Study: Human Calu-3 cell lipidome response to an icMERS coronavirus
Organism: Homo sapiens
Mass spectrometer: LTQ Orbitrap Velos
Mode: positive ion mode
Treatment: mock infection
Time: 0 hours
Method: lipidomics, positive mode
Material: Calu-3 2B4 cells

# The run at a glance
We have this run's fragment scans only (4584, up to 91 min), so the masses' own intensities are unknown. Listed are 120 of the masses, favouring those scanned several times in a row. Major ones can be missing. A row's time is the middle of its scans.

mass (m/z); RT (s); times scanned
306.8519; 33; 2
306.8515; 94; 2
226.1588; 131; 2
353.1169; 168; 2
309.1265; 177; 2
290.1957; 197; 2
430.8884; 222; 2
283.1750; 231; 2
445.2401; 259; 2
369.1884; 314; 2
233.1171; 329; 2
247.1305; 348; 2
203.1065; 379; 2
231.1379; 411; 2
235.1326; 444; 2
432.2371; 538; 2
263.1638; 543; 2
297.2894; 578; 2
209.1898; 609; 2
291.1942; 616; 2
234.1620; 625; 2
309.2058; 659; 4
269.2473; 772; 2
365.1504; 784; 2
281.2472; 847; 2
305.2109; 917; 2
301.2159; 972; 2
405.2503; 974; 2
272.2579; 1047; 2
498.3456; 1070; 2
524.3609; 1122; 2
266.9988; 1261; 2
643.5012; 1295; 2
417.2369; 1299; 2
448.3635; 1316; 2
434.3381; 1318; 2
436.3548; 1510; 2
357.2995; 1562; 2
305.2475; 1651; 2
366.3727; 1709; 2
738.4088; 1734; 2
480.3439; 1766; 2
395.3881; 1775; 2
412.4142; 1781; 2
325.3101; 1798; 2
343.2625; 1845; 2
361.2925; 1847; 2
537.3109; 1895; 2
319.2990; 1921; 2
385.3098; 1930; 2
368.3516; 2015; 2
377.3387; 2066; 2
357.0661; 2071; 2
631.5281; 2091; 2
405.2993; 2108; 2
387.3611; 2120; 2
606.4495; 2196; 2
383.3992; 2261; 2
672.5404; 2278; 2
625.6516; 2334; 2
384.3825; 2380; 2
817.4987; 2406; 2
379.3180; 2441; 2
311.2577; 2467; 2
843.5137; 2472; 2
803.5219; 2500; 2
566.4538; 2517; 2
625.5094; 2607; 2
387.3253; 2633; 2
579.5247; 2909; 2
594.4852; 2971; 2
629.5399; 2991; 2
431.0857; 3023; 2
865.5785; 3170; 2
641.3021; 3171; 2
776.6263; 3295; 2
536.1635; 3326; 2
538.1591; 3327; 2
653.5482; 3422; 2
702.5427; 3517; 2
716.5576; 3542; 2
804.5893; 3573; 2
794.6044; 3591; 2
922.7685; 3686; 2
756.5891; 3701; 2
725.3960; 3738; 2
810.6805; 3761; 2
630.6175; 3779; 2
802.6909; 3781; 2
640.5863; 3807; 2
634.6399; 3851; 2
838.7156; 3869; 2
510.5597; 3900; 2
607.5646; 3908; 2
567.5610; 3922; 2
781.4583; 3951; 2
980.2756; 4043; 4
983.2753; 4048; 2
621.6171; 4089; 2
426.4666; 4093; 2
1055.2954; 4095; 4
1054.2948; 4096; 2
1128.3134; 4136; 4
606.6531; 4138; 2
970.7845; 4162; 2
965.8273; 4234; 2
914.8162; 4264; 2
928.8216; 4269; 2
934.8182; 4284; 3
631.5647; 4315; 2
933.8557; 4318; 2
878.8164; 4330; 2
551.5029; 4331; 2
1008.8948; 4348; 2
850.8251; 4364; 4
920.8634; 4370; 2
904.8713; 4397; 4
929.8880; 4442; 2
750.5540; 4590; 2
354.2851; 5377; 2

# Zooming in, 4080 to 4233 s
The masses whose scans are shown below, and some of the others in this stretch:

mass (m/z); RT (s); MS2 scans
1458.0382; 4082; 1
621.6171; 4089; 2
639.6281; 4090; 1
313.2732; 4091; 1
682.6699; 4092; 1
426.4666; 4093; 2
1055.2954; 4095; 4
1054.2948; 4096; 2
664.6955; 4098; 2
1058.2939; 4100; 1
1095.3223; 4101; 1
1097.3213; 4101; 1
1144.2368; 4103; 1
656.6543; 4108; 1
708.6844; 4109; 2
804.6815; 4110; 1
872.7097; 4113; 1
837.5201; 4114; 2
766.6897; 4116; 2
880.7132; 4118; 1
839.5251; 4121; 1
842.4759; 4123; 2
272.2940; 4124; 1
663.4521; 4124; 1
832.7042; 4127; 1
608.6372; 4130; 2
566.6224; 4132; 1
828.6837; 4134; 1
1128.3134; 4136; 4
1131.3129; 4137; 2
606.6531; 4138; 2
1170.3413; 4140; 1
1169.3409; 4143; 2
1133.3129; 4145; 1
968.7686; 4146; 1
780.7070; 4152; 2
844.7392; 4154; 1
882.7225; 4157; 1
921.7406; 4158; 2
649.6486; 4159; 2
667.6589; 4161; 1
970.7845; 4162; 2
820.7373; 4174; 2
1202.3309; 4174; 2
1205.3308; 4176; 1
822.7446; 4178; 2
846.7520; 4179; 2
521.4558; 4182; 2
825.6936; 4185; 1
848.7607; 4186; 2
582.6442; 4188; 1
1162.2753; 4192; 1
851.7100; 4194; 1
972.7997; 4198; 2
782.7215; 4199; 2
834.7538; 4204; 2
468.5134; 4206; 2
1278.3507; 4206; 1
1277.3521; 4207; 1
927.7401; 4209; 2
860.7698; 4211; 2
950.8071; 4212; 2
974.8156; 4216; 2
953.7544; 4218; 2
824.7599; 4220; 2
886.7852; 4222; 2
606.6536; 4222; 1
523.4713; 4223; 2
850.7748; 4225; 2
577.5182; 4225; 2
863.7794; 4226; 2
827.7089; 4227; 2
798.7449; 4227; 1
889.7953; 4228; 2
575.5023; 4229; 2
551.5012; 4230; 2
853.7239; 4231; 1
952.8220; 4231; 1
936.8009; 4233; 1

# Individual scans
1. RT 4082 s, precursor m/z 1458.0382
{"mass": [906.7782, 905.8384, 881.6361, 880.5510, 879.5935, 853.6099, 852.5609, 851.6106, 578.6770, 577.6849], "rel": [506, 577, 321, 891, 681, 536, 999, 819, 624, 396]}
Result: Ion formula probably C81H151O17P2+. Another ion of the same compound would help confirm this. Much of the strong signal is not assigned to this ion.

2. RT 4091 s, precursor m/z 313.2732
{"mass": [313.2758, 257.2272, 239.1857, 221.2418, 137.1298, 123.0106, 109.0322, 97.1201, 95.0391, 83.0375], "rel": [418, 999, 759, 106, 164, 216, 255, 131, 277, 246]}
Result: Ion formula probably C19H37O3+. Much of the strong signal is not assigned to this ion.

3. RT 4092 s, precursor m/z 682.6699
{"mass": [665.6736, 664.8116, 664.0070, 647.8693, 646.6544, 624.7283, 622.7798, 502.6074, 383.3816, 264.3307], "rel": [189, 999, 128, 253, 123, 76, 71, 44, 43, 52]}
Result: Ion formula probably C43H88NO4+.

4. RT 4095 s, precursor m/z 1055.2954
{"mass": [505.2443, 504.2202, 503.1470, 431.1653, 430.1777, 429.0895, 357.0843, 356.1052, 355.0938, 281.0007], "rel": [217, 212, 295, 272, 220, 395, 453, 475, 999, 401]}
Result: Likely siloxane background ion. This scan alone may not settle the call. Estimated probability 0.93.

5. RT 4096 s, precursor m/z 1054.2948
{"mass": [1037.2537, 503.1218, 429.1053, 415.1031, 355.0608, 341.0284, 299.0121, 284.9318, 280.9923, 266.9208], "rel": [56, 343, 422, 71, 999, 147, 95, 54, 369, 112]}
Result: Likely siloxane background ion. This scan alone may not settle the call. Estimated probability 0.93.

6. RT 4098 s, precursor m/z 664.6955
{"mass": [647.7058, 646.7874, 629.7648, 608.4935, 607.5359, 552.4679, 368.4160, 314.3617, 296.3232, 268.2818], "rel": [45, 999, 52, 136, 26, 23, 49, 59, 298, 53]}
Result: The ion is C44H90NO2+. This scan alone may not settle the call. Much of the strong signal is not assigned to this ion.

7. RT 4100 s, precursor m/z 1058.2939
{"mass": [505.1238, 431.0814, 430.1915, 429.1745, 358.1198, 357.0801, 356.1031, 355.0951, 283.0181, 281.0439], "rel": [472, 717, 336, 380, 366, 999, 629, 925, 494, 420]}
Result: Likely siloxane background ion. This scan alone may not settle the call. Estimated probability 0.93.

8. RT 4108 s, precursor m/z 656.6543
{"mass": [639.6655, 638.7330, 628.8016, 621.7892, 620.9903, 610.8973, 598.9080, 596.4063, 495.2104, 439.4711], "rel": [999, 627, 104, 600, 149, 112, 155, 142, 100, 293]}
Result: Ion formula probably C41H86NO4+. This scan alone may not settle the call. Much of the strong signal is not assigned to this ion.

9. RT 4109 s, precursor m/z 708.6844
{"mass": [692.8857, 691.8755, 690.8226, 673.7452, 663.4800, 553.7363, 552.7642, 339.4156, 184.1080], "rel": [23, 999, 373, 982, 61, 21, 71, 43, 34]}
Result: Ion formula probably C45H90NO4+. This scan alone may not settle the call. Much of the strong signal is not assigned to this ion.

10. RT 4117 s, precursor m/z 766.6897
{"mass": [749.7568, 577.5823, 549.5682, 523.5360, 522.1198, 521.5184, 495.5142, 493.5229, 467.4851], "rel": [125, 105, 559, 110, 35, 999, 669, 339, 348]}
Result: The ion is C47H92NO6+. This scan alone may not settle the call. Estimated probability 0.98.
Annotated peaks:
495.5142 C33H67O2+

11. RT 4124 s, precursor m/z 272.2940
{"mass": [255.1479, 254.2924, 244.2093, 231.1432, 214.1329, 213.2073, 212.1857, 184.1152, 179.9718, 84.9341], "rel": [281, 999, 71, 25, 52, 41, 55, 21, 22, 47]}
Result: Ion formula probably C17H38NO+. This scan alone may not settle the call. Much of the strong signal is not assigned to this ion.

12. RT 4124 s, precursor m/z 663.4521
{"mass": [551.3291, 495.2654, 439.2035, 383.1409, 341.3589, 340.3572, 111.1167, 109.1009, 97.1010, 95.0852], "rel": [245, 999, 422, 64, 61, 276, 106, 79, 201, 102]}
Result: [M+H]+ of C42H63O4P; a weak lead is Tris(2,4-di-tert-butylphenyl)phosphate, CC(C)(C)c1ccc(OP(=O)(Oc2ccc(C(C)(C)C)cc2C(C)(C)C)Oc2ccc(C(C)(C)C)cc2C(C)(C)C)c(C(C)(C)C)c1 or something close to it. Estimated probability 0.69.
Candidates for C42H63O4P [M+H]+, with the chance of each:
Tris(2,4-di-tert-butylphenyl)phosphate, CC(C)(C)c1ccc(OP(=O)(Oc2ccc(C(C)(C)C)cc2C(C)(C)C)Oc2ccc(C(C)(C)C)cc2C(C)(C)C)c(C(C)(C)C)c1, p=0.36
tris(3,5-ditert-butylphenyl) phosphate, CC(C)(C)c1cc(OP(=O)(Oc2cc(C(C)(C)C)cc(C(C)(C)C)c2)Oc2cc(C(C)(C)C)cc(C(C)(C)C)c2)cc(C(C)(C)C)c1, p=0.04
not listed, p=0.60
Annotated peaks:
95.0852 C7H11+
97.1010 C7H13+
109.1009 C8H13+
111.1167 C8H15+
383.1409 C22H24O4P+
439.2035 C26H32O4P+
495.2654 C30H40O4P+
551.3291 C34H48O4P+

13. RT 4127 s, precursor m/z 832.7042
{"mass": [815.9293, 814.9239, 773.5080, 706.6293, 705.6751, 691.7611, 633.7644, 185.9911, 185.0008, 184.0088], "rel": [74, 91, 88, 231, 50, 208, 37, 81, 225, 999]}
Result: Ion formula probably C48H97NO7P+. What was isolated is the M+2 isotope of that ion.

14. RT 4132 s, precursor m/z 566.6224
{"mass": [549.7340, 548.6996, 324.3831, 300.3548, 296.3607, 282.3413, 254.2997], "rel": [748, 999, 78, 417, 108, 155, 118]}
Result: Ion formula probably C38H80NO+. This scan alone may not settle the call.

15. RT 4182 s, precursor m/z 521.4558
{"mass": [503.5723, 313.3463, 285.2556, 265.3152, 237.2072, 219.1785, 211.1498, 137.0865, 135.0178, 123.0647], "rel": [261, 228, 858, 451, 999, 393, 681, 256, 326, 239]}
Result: The ion is C33H61O4+. This scan alone may not settle the call.

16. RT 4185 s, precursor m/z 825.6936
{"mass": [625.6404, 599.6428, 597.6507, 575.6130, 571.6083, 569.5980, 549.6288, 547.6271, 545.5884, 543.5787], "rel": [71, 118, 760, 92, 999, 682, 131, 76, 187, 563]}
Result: The ion is C51H94NaO6+. This scan alone may not settle the call.

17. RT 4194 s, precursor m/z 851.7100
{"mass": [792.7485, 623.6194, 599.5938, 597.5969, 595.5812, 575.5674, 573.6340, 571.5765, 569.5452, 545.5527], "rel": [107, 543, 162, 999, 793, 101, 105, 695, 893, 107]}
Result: Likely formula C53H96O6 ([M+Na]+, ion C53H96NaO6+). Estimated probability 0.80. Class: Glycerolipids. This scan alone may not settle the call.
Annotated peaks:
571.5765 C38H76NaO+
573.6340 C41H81+
595.5812 C42H75O+
597.5969 C42H77O+

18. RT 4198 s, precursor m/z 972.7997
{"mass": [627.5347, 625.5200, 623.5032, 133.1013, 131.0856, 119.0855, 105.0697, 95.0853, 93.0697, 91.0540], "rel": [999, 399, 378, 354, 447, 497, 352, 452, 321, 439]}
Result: The ion is C63H106NO6+. Estimated probability 1.00.
Annotated peaks:
91.0540 C7H7+
93.0697 C7H9+
95.0853 C7H11+
105.0697 C8H9+
119.0855 C9H11+
131.0856 C10H11+
133.1013 C10H13+
623.5032 C41H67O4+
625.5200 C41H69O4+
627.5347 C41H71O4+

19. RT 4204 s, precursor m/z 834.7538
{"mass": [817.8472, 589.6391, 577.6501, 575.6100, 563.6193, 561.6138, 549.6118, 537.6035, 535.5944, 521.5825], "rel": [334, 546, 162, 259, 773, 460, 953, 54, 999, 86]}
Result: Ion formula probably C52H100NO6+. This scan alone may not settle the call.

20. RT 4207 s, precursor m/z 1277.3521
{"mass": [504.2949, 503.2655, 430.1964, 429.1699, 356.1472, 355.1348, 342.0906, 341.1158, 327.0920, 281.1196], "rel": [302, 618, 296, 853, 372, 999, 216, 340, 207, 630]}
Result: Likely siloxane background ion. This scan alone may not settle the call. Estimated probability 0.93.

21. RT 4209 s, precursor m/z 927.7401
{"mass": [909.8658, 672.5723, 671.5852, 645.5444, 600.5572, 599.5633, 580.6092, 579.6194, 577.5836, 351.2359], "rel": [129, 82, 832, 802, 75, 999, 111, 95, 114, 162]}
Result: The ion is C59H100NaO6+. This scan alone may not settle the call.

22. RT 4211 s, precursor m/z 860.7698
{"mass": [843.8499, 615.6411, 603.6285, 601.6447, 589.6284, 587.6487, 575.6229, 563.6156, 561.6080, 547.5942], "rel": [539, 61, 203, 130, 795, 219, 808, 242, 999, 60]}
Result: The ion is C54H102NO6+. This scan alone may not settle the call.

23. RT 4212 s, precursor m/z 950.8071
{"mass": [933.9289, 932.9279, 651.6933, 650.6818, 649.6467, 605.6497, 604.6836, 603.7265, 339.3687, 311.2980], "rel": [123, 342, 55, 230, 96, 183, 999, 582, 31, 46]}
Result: Ion formula probably C61H106NO6+. What was isolated is the M+2 isotope of that ion.

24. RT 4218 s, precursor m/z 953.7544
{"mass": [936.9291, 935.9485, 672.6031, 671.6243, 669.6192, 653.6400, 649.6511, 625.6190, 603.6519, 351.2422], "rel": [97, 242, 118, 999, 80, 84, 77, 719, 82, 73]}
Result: The ion is C61H102NaO6+. This scan alone may not settle the call.

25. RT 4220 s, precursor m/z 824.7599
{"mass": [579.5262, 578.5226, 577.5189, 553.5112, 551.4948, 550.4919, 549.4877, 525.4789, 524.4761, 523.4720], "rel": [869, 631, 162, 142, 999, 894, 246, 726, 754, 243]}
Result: Ion formula probably C51H100NO6+. What was isolated is the M+2 isotope of that ion.

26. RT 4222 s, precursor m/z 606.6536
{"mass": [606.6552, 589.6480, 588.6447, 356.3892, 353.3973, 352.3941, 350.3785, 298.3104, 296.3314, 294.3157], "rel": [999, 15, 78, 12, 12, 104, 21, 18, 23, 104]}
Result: Ion formula probably C41H84NO+. Estimated probability 0.61.
Candidates for C41H83NO [M+H]+, with the chance of each:
CCCCCCCCC=CCCCCCCCC[N+](C)([O-])CCCCCCCCCCCCCCCCCCCCCC (in silico), p=0.19
not listed, p=0.81
Annotated peaks:
294.3157 C20H40N+
296.3314 C20H42N+
298.3104 C19H40NO+
350.3785 C24H48N+
352.3941 C24H50N+
356.3892 C23H50NO+
588.6447 C41H82N+ (H2O lost)
606.6552 C41H84NO+ precursor

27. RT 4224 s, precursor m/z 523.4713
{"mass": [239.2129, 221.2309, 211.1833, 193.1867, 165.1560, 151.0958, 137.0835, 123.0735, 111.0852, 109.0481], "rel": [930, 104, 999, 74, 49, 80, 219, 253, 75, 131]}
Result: The ion is C33H63O4+. This scan alone may not settle the call.

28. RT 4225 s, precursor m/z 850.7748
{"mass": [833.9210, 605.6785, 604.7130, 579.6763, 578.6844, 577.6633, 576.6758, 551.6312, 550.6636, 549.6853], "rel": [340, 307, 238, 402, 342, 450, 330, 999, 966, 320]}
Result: Ion formula probably C53H102NO6+. What was isolated is the M+2 isotope of that ion.

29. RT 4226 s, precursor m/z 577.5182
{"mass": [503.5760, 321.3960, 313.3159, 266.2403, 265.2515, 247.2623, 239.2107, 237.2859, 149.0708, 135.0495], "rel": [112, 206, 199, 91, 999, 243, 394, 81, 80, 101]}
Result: Ion formula probably C37H69O4+.

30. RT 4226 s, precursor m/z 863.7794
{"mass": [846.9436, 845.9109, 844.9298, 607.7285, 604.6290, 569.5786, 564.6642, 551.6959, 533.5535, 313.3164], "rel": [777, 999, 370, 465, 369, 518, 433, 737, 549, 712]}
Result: Ion formula probably C53H103N2O6+. Another ion of the same compound would help confirm this.

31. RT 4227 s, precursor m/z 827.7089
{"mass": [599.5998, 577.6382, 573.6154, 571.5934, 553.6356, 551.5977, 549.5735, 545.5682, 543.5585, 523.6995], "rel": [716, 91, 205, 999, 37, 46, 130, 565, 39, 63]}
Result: The ion is C51H96NaO6+. This scan alone may not settle the call.

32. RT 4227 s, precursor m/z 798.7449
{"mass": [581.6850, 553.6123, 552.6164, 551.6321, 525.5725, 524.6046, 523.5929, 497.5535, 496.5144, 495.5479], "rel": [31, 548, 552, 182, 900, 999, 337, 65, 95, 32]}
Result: Ion formula probably C49H98NO6+. What was isolated is the M+2 isotope of that ion.

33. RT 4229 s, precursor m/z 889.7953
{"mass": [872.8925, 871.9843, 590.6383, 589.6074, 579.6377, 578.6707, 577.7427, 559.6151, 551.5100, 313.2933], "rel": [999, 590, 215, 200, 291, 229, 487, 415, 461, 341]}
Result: Ion formula probably C55H105N2O6+. Another ion of the same compound would help confirm this.

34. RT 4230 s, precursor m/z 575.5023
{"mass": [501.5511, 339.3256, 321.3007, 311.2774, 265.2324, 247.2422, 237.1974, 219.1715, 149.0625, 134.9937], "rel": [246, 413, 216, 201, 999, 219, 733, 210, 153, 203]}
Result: Ion formula probably C37H67O4+. Much of the strong signal is not assigned to this ion.

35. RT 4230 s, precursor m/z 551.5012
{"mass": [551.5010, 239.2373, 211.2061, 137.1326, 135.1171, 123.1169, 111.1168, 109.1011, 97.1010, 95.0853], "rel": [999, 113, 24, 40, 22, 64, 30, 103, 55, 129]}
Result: Ion formula probably C35H67O4+. This scan alone may not settle the call. Estimated probability 0.84.
Annotated peaks:
95.0853 C7H11+
97.1010 C7H13+
109.1011 C8H13+
111.1168 C8H15+
123.1169 C9H15+
135.1171 C10H15+
137.1326 C10H17+
211.2061 C14H27O+
239.2373 C16H31O+
551.5010 C35H67O4+ precursor

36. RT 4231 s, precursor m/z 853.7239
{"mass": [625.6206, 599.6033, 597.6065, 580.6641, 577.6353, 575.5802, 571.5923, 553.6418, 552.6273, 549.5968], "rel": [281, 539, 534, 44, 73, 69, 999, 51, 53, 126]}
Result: The ion is C53H98NaO6+. This scan alone may not settle the call.

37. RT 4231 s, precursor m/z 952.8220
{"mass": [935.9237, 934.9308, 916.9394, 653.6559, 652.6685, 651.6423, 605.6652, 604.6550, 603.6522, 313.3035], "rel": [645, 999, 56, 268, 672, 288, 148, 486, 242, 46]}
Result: Ion formula probably C61H108NO6+. What was isolated is the M+2 isotope of that ion.

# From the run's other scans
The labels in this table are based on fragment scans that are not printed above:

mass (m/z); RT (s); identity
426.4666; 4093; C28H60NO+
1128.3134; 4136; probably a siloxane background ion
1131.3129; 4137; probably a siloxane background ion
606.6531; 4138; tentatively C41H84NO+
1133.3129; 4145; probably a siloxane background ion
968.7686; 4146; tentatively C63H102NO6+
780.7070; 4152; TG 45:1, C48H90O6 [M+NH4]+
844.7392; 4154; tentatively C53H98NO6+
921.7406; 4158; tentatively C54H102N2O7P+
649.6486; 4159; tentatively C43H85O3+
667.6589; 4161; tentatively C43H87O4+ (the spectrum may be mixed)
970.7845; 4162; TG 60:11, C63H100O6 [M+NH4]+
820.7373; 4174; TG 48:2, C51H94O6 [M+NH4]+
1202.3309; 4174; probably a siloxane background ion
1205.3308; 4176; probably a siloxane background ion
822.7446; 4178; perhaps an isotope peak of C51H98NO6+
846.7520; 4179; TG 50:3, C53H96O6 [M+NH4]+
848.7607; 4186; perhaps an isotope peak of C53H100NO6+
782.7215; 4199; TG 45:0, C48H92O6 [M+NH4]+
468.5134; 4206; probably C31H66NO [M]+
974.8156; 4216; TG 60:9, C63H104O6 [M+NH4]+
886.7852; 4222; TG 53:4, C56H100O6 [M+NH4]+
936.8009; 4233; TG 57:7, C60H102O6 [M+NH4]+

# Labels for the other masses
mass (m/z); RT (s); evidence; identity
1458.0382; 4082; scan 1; tentatively C81H151O17P2+ (the spectrum may be mixed)
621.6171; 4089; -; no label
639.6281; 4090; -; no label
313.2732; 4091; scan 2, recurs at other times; tentatively C19H37O3+ (the spectrum may be mixed) (perhaps background, or a peak's tail)
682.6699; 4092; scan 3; tentatively C43H88NO4+
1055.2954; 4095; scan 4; probably a siloxane background ion
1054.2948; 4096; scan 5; probably a siloxane background ion
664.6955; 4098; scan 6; probably C44H90NO2+ (the spectrum may be mixed)
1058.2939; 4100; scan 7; probably a siloxane background ion
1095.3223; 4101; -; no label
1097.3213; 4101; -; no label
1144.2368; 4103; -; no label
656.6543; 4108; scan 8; tentatively C41H86NO4+ (the spectrum may be mixed)
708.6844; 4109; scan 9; tentatively C45H90NO4+ (the spectrum may be mixed)
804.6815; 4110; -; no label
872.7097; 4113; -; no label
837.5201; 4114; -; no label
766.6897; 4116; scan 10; probably C47H92NO6+
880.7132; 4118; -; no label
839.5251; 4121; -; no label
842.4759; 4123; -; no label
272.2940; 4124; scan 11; tentatively C17H38NO+ (the spectrum may be mixed)
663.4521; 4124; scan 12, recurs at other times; tentatively Tris(2,4-di-tert-butylphenyl)phosphate or an isomer, C42H63O4P [M+H]+, usually a lab contaminant (perhaps background, or a peak's tail)
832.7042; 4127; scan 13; perhaps an isotope peak of C48H97NO7P+
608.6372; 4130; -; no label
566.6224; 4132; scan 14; tentatively C38H80NO+
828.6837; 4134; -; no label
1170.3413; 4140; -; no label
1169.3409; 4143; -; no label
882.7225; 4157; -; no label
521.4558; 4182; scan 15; probably C33H61O4+
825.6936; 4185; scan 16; probably C51H94NaO6+
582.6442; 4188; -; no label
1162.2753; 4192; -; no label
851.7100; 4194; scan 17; probably C53H96O6 [M+Na]+
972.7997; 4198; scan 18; C63H106NO6+
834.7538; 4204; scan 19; tentatively C52H100NO6+
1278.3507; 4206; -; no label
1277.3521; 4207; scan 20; probably a siloxane background ion
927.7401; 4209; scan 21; probably C59H100NaO6+
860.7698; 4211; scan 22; probably C54H102NO6+
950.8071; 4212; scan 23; perhaps an isotope peak of C61H106NO6+
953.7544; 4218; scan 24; probably C61H102NaO6+
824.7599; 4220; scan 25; perhaps an isotope peak of C51H100NO6+
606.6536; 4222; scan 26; tentatively C41H84NO+
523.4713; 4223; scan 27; probably C33H63O4+
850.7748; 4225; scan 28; perhaps an isotope peak of C53H102NO6+
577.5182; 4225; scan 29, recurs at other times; tentatively C37H69O4+ (perhaps background, or a peak's tail)
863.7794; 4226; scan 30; tentatively C53H103N2O6+
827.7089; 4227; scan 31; probably C51H96NaO6+
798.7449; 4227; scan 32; perhaps an isotope peak of C49H98NO6+
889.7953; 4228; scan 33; tentatively C55H105N2O6+
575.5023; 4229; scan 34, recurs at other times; tentatively C37H67O4+ (the spectrum may be mixed) (perhaps background, or a peak's tail)
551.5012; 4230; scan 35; tentatively C35H67O4+
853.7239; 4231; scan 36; probably C53H98NaO6+
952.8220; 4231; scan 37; perhaps an isotope peak of C61H108NO6+